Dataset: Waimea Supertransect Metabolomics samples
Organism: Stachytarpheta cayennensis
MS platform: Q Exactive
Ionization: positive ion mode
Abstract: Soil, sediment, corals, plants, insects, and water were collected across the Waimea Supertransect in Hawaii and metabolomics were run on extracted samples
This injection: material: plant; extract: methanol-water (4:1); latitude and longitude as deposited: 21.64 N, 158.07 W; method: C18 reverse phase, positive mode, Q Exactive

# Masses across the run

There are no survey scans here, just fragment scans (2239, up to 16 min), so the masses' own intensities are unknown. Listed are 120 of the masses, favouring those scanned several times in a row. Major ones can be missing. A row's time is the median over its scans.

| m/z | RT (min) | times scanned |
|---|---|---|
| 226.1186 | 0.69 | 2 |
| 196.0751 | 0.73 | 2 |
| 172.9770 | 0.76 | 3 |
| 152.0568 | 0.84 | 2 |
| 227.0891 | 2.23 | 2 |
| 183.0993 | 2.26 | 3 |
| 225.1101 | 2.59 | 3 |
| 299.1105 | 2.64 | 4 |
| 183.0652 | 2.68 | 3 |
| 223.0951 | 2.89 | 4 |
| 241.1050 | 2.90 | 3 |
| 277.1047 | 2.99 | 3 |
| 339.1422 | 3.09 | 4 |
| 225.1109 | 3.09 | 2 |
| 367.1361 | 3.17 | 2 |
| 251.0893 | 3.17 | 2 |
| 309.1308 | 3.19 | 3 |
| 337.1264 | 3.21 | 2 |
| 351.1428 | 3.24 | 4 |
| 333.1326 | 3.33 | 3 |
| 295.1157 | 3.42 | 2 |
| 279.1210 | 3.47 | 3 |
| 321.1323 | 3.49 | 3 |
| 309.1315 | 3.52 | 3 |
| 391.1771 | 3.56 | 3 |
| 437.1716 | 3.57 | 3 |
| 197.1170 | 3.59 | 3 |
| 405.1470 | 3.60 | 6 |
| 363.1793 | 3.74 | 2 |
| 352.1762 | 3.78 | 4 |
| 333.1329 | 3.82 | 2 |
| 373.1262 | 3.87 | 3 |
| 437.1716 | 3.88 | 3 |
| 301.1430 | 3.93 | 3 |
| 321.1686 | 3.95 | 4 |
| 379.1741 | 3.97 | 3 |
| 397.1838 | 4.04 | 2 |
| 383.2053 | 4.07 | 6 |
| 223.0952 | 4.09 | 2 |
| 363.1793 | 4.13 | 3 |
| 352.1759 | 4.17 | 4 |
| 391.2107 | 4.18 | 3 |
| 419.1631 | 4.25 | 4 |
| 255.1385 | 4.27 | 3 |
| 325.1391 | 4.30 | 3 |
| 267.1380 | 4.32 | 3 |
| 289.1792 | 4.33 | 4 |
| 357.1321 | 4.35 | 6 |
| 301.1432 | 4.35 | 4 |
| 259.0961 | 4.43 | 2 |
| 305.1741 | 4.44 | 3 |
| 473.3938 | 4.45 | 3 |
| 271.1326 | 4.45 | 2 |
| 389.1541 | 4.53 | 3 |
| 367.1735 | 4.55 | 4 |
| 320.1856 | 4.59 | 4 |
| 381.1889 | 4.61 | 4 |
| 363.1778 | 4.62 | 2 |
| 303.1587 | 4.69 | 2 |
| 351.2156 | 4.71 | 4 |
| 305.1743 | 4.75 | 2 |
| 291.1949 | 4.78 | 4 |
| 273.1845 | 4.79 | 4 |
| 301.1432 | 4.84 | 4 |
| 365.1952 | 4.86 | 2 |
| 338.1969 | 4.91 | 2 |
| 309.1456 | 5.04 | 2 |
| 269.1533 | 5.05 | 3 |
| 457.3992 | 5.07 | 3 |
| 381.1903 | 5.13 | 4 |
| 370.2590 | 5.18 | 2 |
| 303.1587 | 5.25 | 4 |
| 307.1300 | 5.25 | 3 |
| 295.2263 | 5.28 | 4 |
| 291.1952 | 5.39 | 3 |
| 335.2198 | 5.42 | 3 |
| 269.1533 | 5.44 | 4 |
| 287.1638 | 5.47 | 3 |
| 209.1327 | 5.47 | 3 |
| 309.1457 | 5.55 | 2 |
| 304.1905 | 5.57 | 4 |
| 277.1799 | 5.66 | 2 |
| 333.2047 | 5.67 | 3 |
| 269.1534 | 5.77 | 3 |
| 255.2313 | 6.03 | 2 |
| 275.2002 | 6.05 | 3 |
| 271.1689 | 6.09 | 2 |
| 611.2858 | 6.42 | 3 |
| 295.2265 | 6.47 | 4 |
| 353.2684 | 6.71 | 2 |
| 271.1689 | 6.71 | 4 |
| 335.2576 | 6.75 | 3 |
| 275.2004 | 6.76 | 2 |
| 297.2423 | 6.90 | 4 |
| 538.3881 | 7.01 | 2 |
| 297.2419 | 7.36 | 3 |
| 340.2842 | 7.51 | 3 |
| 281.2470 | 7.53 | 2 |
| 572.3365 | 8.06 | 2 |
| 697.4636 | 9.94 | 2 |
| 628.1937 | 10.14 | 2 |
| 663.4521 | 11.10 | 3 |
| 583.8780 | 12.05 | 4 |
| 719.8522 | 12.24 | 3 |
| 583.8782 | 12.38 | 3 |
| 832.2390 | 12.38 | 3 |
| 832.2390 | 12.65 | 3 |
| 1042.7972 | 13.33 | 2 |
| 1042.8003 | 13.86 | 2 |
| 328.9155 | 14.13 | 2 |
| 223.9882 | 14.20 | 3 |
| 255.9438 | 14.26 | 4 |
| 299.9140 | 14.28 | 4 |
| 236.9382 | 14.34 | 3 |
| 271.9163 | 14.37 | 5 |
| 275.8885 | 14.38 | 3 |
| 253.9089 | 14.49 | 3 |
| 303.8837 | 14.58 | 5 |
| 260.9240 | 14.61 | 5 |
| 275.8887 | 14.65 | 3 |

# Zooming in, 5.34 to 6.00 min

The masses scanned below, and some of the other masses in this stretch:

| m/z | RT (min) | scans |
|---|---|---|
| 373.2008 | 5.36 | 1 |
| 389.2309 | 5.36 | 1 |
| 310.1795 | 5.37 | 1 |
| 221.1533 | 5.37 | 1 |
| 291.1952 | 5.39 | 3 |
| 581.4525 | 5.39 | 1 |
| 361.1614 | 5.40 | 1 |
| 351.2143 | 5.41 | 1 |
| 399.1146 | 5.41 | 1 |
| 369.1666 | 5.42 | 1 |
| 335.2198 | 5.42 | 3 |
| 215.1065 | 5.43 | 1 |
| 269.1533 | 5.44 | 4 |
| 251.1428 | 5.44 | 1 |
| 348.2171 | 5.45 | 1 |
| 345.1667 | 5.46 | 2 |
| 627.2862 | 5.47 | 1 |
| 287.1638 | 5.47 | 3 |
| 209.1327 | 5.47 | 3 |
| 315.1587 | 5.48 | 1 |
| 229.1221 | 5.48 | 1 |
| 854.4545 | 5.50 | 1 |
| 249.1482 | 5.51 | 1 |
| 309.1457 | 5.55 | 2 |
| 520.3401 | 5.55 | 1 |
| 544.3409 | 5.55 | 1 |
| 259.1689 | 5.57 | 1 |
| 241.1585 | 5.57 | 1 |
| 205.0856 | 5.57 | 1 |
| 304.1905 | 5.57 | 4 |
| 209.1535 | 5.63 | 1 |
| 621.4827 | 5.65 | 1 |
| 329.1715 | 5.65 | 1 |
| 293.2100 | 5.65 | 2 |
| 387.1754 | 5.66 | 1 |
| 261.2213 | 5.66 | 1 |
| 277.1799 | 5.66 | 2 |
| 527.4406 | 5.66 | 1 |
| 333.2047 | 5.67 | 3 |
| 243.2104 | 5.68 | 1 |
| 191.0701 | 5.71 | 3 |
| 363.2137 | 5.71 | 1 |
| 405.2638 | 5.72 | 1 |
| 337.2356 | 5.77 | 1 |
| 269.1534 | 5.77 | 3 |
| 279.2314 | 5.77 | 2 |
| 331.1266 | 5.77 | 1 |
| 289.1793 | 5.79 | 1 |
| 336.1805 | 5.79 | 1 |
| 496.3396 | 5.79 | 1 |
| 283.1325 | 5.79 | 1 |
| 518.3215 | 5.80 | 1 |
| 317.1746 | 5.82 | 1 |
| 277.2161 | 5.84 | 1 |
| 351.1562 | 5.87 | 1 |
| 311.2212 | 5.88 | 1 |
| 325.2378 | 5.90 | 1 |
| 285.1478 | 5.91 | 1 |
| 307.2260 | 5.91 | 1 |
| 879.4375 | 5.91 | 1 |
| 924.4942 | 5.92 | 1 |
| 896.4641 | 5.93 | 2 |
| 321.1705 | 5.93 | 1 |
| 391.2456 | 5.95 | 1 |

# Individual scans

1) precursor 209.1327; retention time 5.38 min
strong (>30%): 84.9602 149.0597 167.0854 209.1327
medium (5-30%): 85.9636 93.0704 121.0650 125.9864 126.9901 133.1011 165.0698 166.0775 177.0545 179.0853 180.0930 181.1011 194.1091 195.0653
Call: Likely calcium adduct ion: CaC10H21N2+. (p = 0.50)

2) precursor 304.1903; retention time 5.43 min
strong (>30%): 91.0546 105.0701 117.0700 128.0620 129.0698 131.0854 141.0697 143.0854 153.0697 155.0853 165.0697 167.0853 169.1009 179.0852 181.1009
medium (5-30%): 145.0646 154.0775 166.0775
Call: Ion C18H26NO3+, likely [M+NH4]+ of C18H22O3; structure open. (p = 0.98).
Peaks:
  169.1009 C13H13+ (C5H13NO3 lost)
  167.0853 C13H11+
  166.0775 C13H10+•
  165.0697 C13H9+
  155.0853 C12H11+ (C6H15NO3 lost)
  154.0775 C12H10+•
  153.0697 C12H9+
  145.0646 C10H9O+ (C8H17NO2 lost)
  143.0854 C11H11+ (C7H15NO3 lost)
  141.0697 C11H9+ (C7H17NO3 lost)
  131.0854 C10H11+ (C8H15NO3 lost)
  129.0698 C10H9+ (C8H17NO3 lost)
  128.0620 C10H8+•
  117.0700 C9H9+ (C9H17NO3 lost)
  105.0701 C8H9+ (C10H17NO3 lost)
  91.0546 C7H7+

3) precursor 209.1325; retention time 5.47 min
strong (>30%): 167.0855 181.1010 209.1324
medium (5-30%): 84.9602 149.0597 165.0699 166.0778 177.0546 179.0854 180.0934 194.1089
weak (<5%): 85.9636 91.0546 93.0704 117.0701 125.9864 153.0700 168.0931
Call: Ion formula probably C16H17+. (p = 0.70).
Peaks:
  209.1324 precursor
  194.1089 C15H14+•
  181.1010 C14H13+ (C2H4 lost)
  180.0934 C14H12+•
  179.0854 C14H11+ (C2H6 lost)
  167.0855 C13H11+ (C3H6 lost)
  166.0778 C13H10+•
  165.0699 C13H9+ (C3H8 lost)
  153.0700 C12H9+ (C4H8 lost)
  117.0701 C9H9+ (C7H8 lost)
  93.0704 C7H9+ (C9H8 lost)
  91.0546 C7H7+ (C9H10 lost)

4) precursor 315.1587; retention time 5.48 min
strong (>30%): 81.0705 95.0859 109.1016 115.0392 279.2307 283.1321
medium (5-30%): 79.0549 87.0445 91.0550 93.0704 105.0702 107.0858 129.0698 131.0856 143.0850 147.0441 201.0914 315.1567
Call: The ion is C19H23O4+. (p = 0.99).
Peaks:
  315.1567 precursor
  283.1321 C18H19O3+ (CH4O lost)
  201.0914 C13H13O2+ (C6H10O2 lost)
  147.0441 C9H7O2+ (C10H16O2 lost)
  143.0850 C11H11+ (C8H12O4 lost)
  131.0856 C10H11+ (C9H12O4 lost)
  129.0698 C10H9+ (C9H14O4 lost)
  115.0392 C5H7O3+
  109.1016 C8H13+
  107.0858 C8H11+
  105.0702 C8H9+
  95.0859 C7H11+
  93.0704 C7H9+
  91.0550 C7H7+
  87.0445 C4H7O2+
  81.0705 C6H9+
  79.0549 C6H7+

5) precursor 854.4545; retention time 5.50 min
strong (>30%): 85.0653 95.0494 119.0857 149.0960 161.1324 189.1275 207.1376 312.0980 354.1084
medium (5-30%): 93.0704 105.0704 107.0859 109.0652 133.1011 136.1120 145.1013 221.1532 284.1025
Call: Low-mass fragments fit 161.1324 C12H17+, 145.1013 C11H13+, 136.1120 C9H14N+, 133.1011 C10H13+, 119.0857 C9H11+, 109.0652 C7H9O+, 107.0859 C8H11+, 105.0704 C8H9+, 95.0494 C6H7O+, 93.0704 C7H9+, 85.0653 C5H9O+. No formula scored well. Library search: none.

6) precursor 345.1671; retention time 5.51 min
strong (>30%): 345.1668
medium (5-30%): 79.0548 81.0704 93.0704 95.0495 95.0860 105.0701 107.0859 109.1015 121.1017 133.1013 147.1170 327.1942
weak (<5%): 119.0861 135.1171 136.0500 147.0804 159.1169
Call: Ion formula probably C18H26NaO5+. (p = 0.73).
Peaks:
  345.1668 precursor
  159.1169 C12H15+ (C6H11NaO5 lost)
  147.1170 C11H15+ (C7H11NaO5 lost)
  147.0804 C10H11O+ (C8H15NaO4 lost)
  135.1171 C10H15+
  133.1013 C10H13+
  121.1017 C9H13+
  119.0861 C9H11+
  109.1015 C8H13+
  107.0859 C8H11+
  105.0701 C8H9+
  95.0860 C7H11+
  95.0495 C6H7O+
  93.0704 C7H9+
  81.0704 C6H9+
  79.0548 C6H7+

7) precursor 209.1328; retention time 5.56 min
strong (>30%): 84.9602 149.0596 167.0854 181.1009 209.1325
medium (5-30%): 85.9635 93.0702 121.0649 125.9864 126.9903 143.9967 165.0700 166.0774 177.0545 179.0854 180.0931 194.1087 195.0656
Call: Ion formula probably C16H17+.

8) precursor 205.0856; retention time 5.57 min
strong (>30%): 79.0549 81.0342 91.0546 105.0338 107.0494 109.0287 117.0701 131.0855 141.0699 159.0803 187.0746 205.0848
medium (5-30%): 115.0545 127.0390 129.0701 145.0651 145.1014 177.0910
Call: The ion is C12H13O3+. (p = 1.00).
Peaks:
  205.0848 precursor
  187.0746 C12H11O2+ (H2O lost)
  177.0910 C11H13O2+ (CO lost)
  159.0803 C11H11O+ (CH2O2 lost)
  145.0651 C10H9O+ (C2H4O2 lost)
  141.0699 C11H9+ (CH2O2 + H2O lost)
  131.0855 C10H11+ (C2H2O3 lost)
  129.0701 C10H9+ (C2H4O3 lost)
  127.0390 C6H7O3+ (C6H6 lost)
  117.0701 C9H9+ (C3H4O3 lost)
  115.0545 C9H7+ (C3H6O3 lost)
  109.0287 C6H5O2+ (C6H8O lost)
  107.0494 C7H7O+ (C5H6O2 lost)
  105.0338 C7H5O+ (C5H8O2 lost)
  91.0546 C7H7+ (C5H6O3 lost)
  81.0342 C5H5O+ (C7H8O2 lost)
  79.0549 C6H7+ (C6H6O3 lost)

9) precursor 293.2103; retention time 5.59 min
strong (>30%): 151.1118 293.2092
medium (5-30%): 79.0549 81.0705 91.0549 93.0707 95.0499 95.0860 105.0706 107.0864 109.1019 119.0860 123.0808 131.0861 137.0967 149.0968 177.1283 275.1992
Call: Low-mass fragments fit 149.0968 C10H13O+, 137.0967 C9H13O+, 131.0861 C10H11+, 123.0808 C8H11O+, 119.0860 C9H11+, 109.1019 C8H13+, 107.0864 C8H11+, 105.0706 C8H9+, 95.0860 C7H11+, 95.0499 C6H7O+, 93.0707 C7H9+, 91.0549 C7H7+, 81.0705 C6H9+, 79.0549 C6H7+. Possible markers: 91.0549 (benzyl or tropylium). No formula scored well. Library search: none.

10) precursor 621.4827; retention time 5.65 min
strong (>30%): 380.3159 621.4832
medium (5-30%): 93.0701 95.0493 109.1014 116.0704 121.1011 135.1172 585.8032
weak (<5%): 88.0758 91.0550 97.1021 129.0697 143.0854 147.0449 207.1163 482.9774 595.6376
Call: Low-mass fragments fit 143.0854 C11H11+, 135.1172 C10H15+, 129.0697 C10H9+, 121.1011 C9H13+, 116.0704 C5H10NO2+, 109.1014 C8H13+, 97.1021 C7H13+, 93.0701 C7H9+, 91.0550 C7H7+, 88.0758 C4H10NO+. Candidate ion formulas, none certain: C36H65N2O6+ 0.11. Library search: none.

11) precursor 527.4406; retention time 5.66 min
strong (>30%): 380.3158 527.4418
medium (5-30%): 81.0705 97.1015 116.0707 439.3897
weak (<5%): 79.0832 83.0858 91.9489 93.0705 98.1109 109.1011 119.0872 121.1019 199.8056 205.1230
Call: Ion formula probably C30H59N2O5+. (p = 0.51).
Peaks:
  527.4418 precursor
  439.3897 C26H51N2O3+ (C4H8O2 lost)
  380.3158 C23H42NO3+ (C7H17NO2 lost)
  205.1230 C13H17O2+
  121.1019 C9H13+
  116.0707 C5H10NO2+
  109.1011 C8H13+
  97.1015 C7H13+
  93.0705 C7H9+
  83.0858 C6H11+
  81.0705 C6H9+

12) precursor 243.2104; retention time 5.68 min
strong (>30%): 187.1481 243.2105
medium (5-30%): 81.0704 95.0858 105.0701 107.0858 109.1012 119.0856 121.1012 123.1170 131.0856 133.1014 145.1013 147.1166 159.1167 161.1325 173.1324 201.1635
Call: The ion is C18H27+. (p = 1.00).
Peaks:
  243.2105 precursor
  201.1635 C15H21+ (C3H6 lost)
  187.1481 C14H19+ (C4H8 lost)
  173.1324 C13H17+ (C5H10 lost)
  161.1325 C12H17+ (C6H10 lost)
  159.1167 C12H15+ (C6H12 lost)
  147.1166 C11H15+ (C7H12 lost)
  145.1013 C11H13+ (C7H14 lost)
  133.1014 C10H13+ (C8H14 lost)
  131.0856 C10H11+ (C8H16 lost)
  123.1170 C9H15+ (C9H12 lost)
  121.1012 C9H13+ (C9H14 lost)
  119.0856 C9H11+ (C9H16 lost)
  109.1012 C8H13+ (C10H14 lost)
  107.0858 C8H11+ (C10H16 lost)
  105.0701 C8H9+ (C10H18 lost)
  95.0858 C7H11+ (C11H16 lost)
  81.0704 C6H9+ (C12H18 lost)
Structure candidates for C18H28O [M+H-H2O]+, most likely first:
  CCC=CCC=CCC=CC=CC(O)CC=CCC (in silico) (4%)
  CCC=CCC=CC=CC(O)CC=CCC=CCC (in silico) (3%)
  CCC=CCC=CCC=CCC=CC=CC(O)CC (in silico) (3%)
  other (90%)

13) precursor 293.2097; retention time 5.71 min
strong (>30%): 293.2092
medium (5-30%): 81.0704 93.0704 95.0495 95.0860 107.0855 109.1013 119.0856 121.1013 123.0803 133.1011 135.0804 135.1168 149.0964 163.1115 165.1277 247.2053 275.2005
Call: Level 3: C18H28O3 | [M+H]+ | 8-[3-oxo-2-[(E)-pent-2-enyl]cyclopenten-1-yl]octanoic acid or isomer | CCC=CCC1=C(CCCCCCCC(=O)O)CCC1=O.
Peaks:
  293.2092 precursor
  275.2005 C18H27O2+ (H2O lost)
  247.2053 C17H27O+ (CH2O2 lost)
  163.1115 C11H15O+ (C7H14O2 lost)
  149.0964 C10H13O+ (C8H16O2 lost)
  135.1168 C10H15+ (C8H14O3 lost)
  135.0804 C9H11O+ (C9H18O2 lost)
  133.1011 C10H13+ (C8H16O3 lost)
  123.0803 C8H11O+ (C10H18O2 lost)
  121.1013 C9H13+ (C9H16O3 lost)
  119.0856 C9H11+ (C9H18O3 lost)
  109.1013 C8H13+ (C10H16O3 lost)
  107.0855 C8H11+ (C10H18O3 lost)
  95.0860 C7H11+ (C11H18O3 lost)
  95.0495 C6H7O+ (C12H22O2 lost)
  93.0704 C7H9+
  81.0704 C6H9+

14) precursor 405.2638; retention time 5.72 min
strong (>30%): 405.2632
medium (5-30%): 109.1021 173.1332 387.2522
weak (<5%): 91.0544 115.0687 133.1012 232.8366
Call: Ion formula probably C24H37O5+. (p = 0.74).
Peaks:
  405.2632 precursor
  387.2522 C24H35O4+ (H2O lost)
  173.1332 C13H17+
  133.1012 C10H13+
  109.1021 C8H13+
  91.0544 C7H7+
Structure candidates for C24H36O5 [M+H]+, most likely first:
  C=C1OCC=C1C1CC2C(C)(CCC3C(C)(COC(=O)CC)C(O)CCC23C)O1 (12%)
  CC12CCC3(CC1CCC1C2CCC24COC2(CCC(=O)O)CCC14)OCCO3 (4%)
  other (84%)

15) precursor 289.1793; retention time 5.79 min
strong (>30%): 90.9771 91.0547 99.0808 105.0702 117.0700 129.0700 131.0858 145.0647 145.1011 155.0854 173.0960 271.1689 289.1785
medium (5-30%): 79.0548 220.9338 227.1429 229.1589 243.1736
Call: The ion is C18H25O3+. (p = 1.00).
Peaks:
  289.1785 precursor
  271.1689 C18H23O2+ (H2O lost)
  243.1736 C17H23O+ (CH2O2 lost)
  229.1589 C16H21O+ (C2H4O2 lost)
  227.1429 C16H19O+ (C2H6O2 lost)
  173.0960 C12H13O+ (C6H12O2 lost)
  155.0854 C12H11+ (C6H14O3 lost)
  145.1011 C11H13+ (C7H12O3 lost)
  145.0647 C10H9O+ (C8H16O2 lost)
  131.0858 C10H11+ (C8H14O3 lost)
  129.0700 C10H9+ (C8H16O3 lost)
  117.0700 C9H9+ (C9H16O3 lost)
  105.0702 C8H9+ (C10H16O3 lost)
  99.0808 C6H11O+ (C12H14O2 lost)
  91.0547 C7H7+ (C11H18O3 lost)
  79.0548 C6H7+

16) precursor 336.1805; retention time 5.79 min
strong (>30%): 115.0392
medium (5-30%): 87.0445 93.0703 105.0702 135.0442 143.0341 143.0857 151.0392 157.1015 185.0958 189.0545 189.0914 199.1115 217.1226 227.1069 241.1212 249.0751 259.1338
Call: Ion formula probably C18H26NO5+. (p = 0.63).
Peaks:
  259.1338 C16H19O3+ (C2H7NO2 lost)
  249.0751 C13H13O5+ (C5H13N lost)
  227.1069 C15H15O2+
  217.1226 C14H17O2+ (C4H9NO3 lost)
  199.1115 C14H15O+ (C4H11NO4 lost)
  189.0914 C12H13O2+ (C6H13NO3 lost)
  189.0545 C11H9O3+ (C7H17NO2 lost)
  185.0958 C13H13O+ (C5H13NO4 lost)
  157.1015 C12H13+ (C6H13NO5 lost)
  151.0392 C8H7O3+ (C10H19NO2 lost)
  143.0857 C11H11+ (C7H15NO5 lost)
  143.0341 C6H7O4+ (C12H19NO lost)
  135.0442 C8H7O2+
  115.0392 C5H7O3+
  105.0702 C8H9+
  93.0703 C7H9+
  87.0445 C4H7O2+

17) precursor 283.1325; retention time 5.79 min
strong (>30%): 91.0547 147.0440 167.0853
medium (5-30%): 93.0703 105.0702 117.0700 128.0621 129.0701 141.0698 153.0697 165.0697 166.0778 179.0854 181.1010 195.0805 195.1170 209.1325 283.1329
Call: The ion is C18H19O3+. (p = 0.99).
Peaks:
  283.1329 precursor
  209.1325 C16H17+ (C2H2O3 lost)
  195.1170 C15H15+ (C3H4O3 lost)
  195.0805 C14H11O+ (C4H8O2 lost)
  181.1010 C14H13+ (C4H6O3 lost)
  179.0854 C14H11+ (C4H8O3 lost)
  167.0853 C13H11+ (C5H8O3 lost)
  166.0778 C13H10+•
  165.0697 C13H9+ (C5H10O3 lost)
  153.0697 C12H9+ (C6H10O3 lost)
  147.0440 C9H7O2+ (C9H12O lost)
  141.0698 C11H9+ (C7H10O3 lost)
  129.0701 C10H9+ (C8H10O3 lost)
  128.0621 C10H8+•
  117.0700 C9H9+ (C9H10O3 lost)
  105.0702 C8H9+ (C10H10O3 lost)
  93.0703 C7H9+ (C11H10O3 lost)
  91.0547 C7H7+ (C11H12O3 lost)

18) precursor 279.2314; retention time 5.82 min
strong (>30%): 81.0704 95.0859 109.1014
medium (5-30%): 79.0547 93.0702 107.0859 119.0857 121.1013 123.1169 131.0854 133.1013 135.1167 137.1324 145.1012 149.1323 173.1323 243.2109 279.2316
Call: FA 18:3, C18H30O2, [M+H]+ (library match).
Peaks:
  279.2316 precursor
  243.2109 C18H27+ (2 H2O lost)
  149.1323 C11H17+ (C7H14O2 lost)
  145.1012 C11H13+
  137.1324 C10H17+ (C8H14O2 lost)
  135.1167 C10H15+ (C8H16O2 lost)
  133.1013 C10H13+ (C8H18O2 lost)
  131.0854 C10H11+
  123.1169 C9H15+ (C9H16O2 lost)
  121.1013 C9H13+ (C9H18O2 lost)
  119.0857 C9H11+ (C9H20O2 lost)
  109.1014 C8H13+ (C10H18O2 lost)
  107.0859 C8H11+ (C10H20O2 lost)
  95.0859 C7H11+ (C11H20O2 lost)
  93.0702 C7H9+ (C11H22O2 lost)
  81.0704 C6H9+ (C12H22O2 lost)
  79.0547 C6H7+

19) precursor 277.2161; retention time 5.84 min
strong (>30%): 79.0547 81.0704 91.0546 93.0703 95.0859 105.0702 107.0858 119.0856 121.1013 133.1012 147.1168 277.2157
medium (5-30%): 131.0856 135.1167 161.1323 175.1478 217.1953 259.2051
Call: The ion is C18H29O2+. (p = 1.00).
Peaks:
  277.2157 precursor
  259.2051 C18H27O+ (H2O lost)
  217.1953 C16H25+ (C2H4O2 lost)
  175.1478 C13H19+ (C5H10O2 lost)
  161.1323 C12H17+ (C6H12O2 lost)
  147.1168 C11H15+ (C7H14O2 lost)
  135.1167 C10H15+ (C8H14O2 lost)
  133.1012 C10H13+ (C8H16O2 lost)
  131.0856 C10H11+ (C8H18O2 lost)
  121.1013 C9H13+ (C9H16O2 lost)
  119.0856 C9H11+ (C9H18O2 lost)
  107.0858 C8H11+ (C10H18O2 lost)
  105.0702 C8H9+ (C10H20O2 lost)
  95.0859 C7H11+ (C11H18O2 lost)
  93.0703 C7H9+ (C11H20O2 lost)
  91.0546 C7H7+ (C11H22O2 lost)
  81.0704 C6H9+ (C12H20O2 lost)
  79.0547 C6H7+ (C12H22O2 lost)

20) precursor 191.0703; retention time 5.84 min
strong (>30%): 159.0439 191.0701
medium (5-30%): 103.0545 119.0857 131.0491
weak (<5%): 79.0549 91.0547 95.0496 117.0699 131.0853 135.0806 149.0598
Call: Level 3: related to the [M+H-H2O]+ ion of Sinapyl alcohol, COc1cc(C=CCO)cc(OC)c1O, with -H2 (-2.0157 Da). 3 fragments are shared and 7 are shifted. Ion formula C11H11O3+. The formula is firmer than the structure.
Peaks:
  191.0701 precursor
  159.0439 C10H7O2+ (CH4O lost)
  149.0598 C9H9O2+ (C2H2O lost)
  135.0806 C9H11O+ (C2O2 lost)
  131.0491 C9H7O+ (C2H4O2 lost)
  119.0857 C9H11+ (C2O3 lost)
  117.0699 C9H9+ (C2H2O3 lost)
  103.0545 C8H7+ (C3H4O3 lost)
  95.0496 C6H7O+ (C5H4O2 lost)
  91.0547 C7H7+ (C4H4O3 lost)
  79.0549 C6H7+ (C5H4O3 lost)

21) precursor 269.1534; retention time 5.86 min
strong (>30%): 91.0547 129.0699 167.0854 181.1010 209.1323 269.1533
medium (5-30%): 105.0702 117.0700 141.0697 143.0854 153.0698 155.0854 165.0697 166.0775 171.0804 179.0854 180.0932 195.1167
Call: The ion is C18H21O2+. (p = 1.00).
Peaks:
  269.1533 precursor
  209.1323 C16H17+ (C2H4O2 lost)
  195.1167 C15H15+ (C3H6O2 lost)
  181.1010 C14H13+ (C4H8O2 lost)
  180.0932 C14H12+•
  179.0854 C14H11+ (C4H10O2 lost)
  171.0804 C12H11O+ (C6H10O lost)
  167.0854 C13H11+ (C5H10O2 lost)
  166.0775 C13H10+•
  165.0697 C13H9+ (C5H12O2 lost)
  155.0854 C12H11+ (C6H10O2 lost)
  153.0698 C12H9+ (C6H12O2 lost)
  143.0854 C11H11+ (C7H10O2 lost)
  141.0697 C11H9+ (C7H12O2 lost)
  129.0699 C10H9+ (C8H12O2 lost)
  117.0700 C9H9+ (C9H12O2 lost)
  105.0702 C8H9+ (C10H12O2 lost)
  91.0547 C7H7+ (C11H14O2 lost)

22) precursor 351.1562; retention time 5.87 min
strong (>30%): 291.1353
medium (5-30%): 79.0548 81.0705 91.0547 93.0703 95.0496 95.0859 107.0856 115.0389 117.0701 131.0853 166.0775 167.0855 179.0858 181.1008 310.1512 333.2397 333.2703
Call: Ion C20H24NaO4+, likely [M+Na]+ of C20H24O4; structure open. (p = 0.78).
Peaks:
  291.1353 C18H20NaO2+ (C2H4O2 lost)
  181.1008 C14H13+ (C6H11NaO4 lost)
  179.0858 C14H11+ (C6H13NaO4 lost)
  167.0855 C13H11+ (C7H13NaO4 lost)
  131.0853 C10H11+
  117.0701 C9H9+
  115.0389 C5H7O3+
  107.0856 C8H11+
  95.0859 C7H11+
  95.0496 C6H7O+
  93.0703 C7H9+
  91.0547 C7H7+
  81.0705 C6H9+
  79.0548 C6H7+

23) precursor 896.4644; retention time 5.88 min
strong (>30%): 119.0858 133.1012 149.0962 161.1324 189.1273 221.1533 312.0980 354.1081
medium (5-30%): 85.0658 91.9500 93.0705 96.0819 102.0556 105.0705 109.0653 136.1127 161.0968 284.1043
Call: Low-mass fragments fit 161.1324 C12H17+, 136.1127 C9H14N+, 133.1012 C10H13+, 119.0858 C9H11+, 109.0653 C7H9O+, 105.0705 C8H9+, 102.0556 C4H8NO2+, 93.0705 C7H9+, 85.0658 C5H9O+. No formula scored well. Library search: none.

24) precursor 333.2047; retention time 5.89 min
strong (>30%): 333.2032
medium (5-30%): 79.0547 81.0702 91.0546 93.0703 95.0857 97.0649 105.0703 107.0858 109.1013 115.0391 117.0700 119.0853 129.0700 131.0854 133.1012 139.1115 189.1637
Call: Ion formula probably C18H30NaO4+. This ion alone may not settle the call. (p = 0.84).
Peaks:
  333.2032 precursor
  189.1637 C14H21+ (C4H9NaO4 lost)
  139.1115 C9H15O+ (C9H15NaO3 lost)
  133.1012 C10H13+
  131.0854 C10H11+
  129.0700 C10H9+
  119.0853 C9H11+
  117.0700 C9H9+
  115.0391 C5H7O3+
  109.1013 C8H13+
  107.0858 C8H11+
  105.0703 C8H9+
  97.0649 C6H9O+
  95.0857 C7H11+
  93.0703 C7H9+
  91.0546 C7H7+
  81.0702 C6H9+
  79.0547 C6H7+

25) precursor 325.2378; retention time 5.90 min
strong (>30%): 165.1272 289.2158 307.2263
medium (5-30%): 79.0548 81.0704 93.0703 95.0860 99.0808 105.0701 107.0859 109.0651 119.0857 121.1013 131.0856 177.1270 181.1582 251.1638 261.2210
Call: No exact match. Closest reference: FA 18:2;O ([M+H]+ 297.2424), shifted by +27.9949 (+CO). 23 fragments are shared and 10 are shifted. Ion C19H33O4+, neutral C19H32O4. The link is tentative.
Peaks:
  307.2263 C19H31O3+ (H2O lost)
  289.2158 C19H29O2+ (2 H2O lost)
  261.2210 C18H29O+ (CH2O2 + H2O lost)
  251.1638 C15H23O3+ (C4H10O lost)
  181.1582 C12H21O+ (C7H12O3 lost)
  177.1270 C12H17O+ (C7H16O3 lost)
  165.1272 C11H17O+ (C8H16O3 lost)
  131.0856 C10H11+
  121.1013 C9H13+
  119.0857 C9H11+
  109.0651 C7H9O+
  107.0859 C8H11+
  105.0701 C8H9+
  99.0808 C6H11O+
  95.0860 C7H11+
  93.0703 C7H9+
  81.0704 C6H9+
  79.0548 C6H7+

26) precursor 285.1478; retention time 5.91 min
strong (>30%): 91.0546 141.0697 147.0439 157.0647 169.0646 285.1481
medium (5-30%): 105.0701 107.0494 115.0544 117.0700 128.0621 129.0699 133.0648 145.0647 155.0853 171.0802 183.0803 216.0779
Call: The ion is C18H21O3+. (p = 0.93).
Peaks:
  285.1481 precursor
  216.0779 C13H12O3+•
  183.0803 C13H11O+ (C5H10O2 lost)
  171.0802 C12H11O+ (C6H10O2 lost)
  169.0646 C12H9O+ (C6H12O2 lost)
  157.0647 C11H9O+ (C7H12O2 lost)
  155.0853 C12H11+ (C6H10O3 lost)
  147.0439 C9H7O2+ (C9H14O lost)
  145.0647 C10H9O+ (C8H12O2 lost)
  141.0697 C11H9+ (C7H12O3 lost)
  133.0648 C9H9O+ (C9H12O2 lost)
  129.0699 C10H9+ (C8H12O3 lost)
  128.0621 C10H8+•
  117.0700 C9H9+ (C9H12O3 lost)
  115.0544 C9H7+ (C9H14O3 lost)
  107.0494 C7H7O+ (C11H14O2 lost)
  105.0701 C8H9+ (C10H12O3 lost)
  91.0546 C7H7+ (C11H14O3 lost)

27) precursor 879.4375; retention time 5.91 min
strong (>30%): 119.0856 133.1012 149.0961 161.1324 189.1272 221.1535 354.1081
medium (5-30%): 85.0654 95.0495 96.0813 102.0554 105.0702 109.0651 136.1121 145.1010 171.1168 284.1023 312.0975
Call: Low-mass fragments fit 171.1168 C13H15+, 161.1324 C12H17+, 145.1010 C11H13+, 136.1121 C9H14N+, 133.1012 C10H13+, 119.0856 C9H11+, 105.0702 C8H9+, 102.0554 C4H8NO2+, 96.0813 C6H10N+, 95.0495 C6H7O+, 85.0654 C5H9O+. No formula scored well. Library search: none.

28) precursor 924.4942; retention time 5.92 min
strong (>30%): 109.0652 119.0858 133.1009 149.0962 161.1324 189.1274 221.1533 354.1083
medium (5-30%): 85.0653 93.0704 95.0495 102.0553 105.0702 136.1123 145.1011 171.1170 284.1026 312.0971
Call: Ion formula probably C47H74NO17+. (p = 0.75).
Peaks:
  354.1083 C20H18O6+•
  221.1533 C14H21O2+
  189.1274 C13H17O+
  171.1170 C13H15+
  161.1324 C12H17+
  149.0962 C10H13O+
  145.1011 C11H13+
  133.1009 C10H13+
  119.0858 C9H11+
  109.0652 C7H9O+
  105.0702 C8H9+
  95.0495 C6H7O+
  93.0704 C7H9+
  85.0653 C5H9O+

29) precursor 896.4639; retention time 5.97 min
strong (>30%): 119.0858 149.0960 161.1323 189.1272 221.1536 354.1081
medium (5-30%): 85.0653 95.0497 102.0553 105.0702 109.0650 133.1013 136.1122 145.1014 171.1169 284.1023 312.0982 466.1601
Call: Low-mass fragments fit 171.1169 C13H15+, 161.1323 C12H17+, 145.1014 C11H13+, 136.1122 C9H14N+, 133.1013 C10H13+, 119.0858 C9H11+, 105.0702 C8H9+, 102.0553 C4H8NO2+, 95.0497 C6H7O+, 85.0653 C5H9O+. No formula scored well. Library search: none.

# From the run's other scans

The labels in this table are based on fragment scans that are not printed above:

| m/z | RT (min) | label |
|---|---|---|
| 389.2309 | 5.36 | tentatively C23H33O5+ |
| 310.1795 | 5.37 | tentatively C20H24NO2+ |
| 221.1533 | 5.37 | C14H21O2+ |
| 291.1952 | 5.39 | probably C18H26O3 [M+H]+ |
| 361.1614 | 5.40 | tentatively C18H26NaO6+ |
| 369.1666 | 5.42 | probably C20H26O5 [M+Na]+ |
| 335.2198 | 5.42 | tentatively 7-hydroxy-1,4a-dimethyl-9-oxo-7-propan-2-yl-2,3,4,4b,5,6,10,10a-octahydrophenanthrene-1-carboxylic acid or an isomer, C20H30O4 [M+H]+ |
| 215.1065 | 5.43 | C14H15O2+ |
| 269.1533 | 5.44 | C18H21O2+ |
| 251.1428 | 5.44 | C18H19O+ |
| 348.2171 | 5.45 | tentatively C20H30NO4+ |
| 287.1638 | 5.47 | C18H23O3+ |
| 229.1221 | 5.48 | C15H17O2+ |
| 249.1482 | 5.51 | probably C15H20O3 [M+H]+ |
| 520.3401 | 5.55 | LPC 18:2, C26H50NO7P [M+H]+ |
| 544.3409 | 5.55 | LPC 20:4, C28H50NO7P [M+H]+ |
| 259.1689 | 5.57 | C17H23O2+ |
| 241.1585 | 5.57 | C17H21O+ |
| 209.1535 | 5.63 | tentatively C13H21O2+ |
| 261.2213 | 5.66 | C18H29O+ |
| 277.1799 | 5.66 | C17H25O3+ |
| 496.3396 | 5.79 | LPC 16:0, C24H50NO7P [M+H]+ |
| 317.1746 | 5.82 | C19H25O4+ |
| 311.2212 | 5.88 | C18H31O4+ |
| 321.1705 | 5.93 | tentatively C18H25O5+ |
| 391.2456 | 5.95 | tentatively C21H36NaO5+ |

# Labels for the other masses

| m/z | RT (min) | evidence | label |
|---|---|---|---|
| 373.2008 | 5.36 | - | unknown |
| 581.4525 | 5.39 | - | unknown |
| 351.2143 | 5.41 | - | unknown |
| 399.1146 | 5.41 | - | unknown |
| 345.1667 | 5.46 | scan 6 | tentatively C18H26NaO5+ |
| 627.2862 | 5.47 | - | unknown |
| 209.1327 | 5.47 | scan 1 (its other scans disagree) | probably a calcium adduct ion |
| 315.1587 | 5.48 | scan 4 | C19H23O4+ |
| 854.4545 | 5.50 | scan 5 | unknown |
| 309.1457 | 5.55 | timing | probably [M+Na]+ of the molecule that gives 304.1905 (C18H22O3) |
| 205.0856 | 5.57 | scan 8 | C12H13O3+ |
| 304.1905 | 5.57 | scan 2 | probably C18H22O3 [M+NH4]+ |
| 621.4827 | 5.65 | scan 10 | unknown |
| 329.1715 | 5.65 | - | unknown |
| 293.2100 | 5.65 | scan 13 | tentatively 8-[3-oxo-2-[(E)-pent-2-enyl]cyclopenten-1-yl]octanoic acid or an isomer, C18H28O3 [M+H]+ |
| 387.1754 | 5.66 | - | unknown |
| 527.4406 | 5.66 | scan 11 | tentatively C30H59N2O5+ |
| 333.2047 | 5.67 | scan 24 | tentatively C18H30NaO4+ |
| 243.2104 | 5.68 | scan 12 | C18H27+ |
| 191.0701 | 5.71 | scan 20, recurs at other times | C11H11O3+ (perhaps background, or a peak's tail) |
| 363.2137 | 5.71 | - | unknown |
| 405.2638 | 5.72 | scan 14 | tentatively C24H37O5+ |
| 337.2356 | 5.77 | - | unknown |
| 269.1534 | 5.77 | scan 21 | C18H21O2+ |
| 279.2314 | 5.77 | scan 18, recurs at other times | putatively FA 18:3, C18H30O2 [M+H]+ (perhaps background, or a peak's tail) |
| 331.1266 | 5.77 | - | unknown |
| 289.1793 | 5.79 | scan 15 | C18H25O3+ |
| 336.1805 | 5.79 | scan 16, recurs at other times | tentatively C18H26NO5+ (perhaps background, or a peak's tail) |
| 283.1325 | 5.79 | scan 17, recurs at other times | C18H19O3+ (perhaps background, or a peak's tail) |
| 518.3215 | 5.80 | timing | probably [M+Na]+ of the molecule that gives 496.3396 (LPC 16:0) |
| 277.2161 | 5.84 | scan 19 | C18H29O2+ |
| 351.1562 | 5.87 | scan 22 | probably C20H24O4 [M+Na]+ |
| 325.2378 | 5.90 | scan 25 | probably C19H32O4 [M+H]+ |
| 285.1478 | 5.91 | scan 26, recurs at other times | C18H21O3+ (perhaps background, or a peak's tail) |
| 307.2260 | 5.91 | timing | probably [M+H-H2O]+ of the molecule that gives 325.2378 (C19H32O4) |
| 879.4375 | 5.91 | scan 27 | unknown |
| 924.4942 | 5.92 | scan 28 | tentatively C47H74NO17+ |
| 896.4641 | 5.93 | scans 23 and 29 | unknown |

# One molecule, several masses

- At 5.57 min, 2 masses probably come from one molecule, C18H22O3: 304.1905 [M+NH4]+ and 309.1457 [M+Na]+.
- At 5.79 min, 2 masses probably come from one molecule, LPC 16:0 (C24H50NO7P): 496.3396 [M+H]+ and 518.3215 [M+Na]+.
- At 5.90 min, 2 masses probably come from one molecule, C19H32O4: 325.2378 [M+H]+ and 307.2260 [M+H-H2O]+.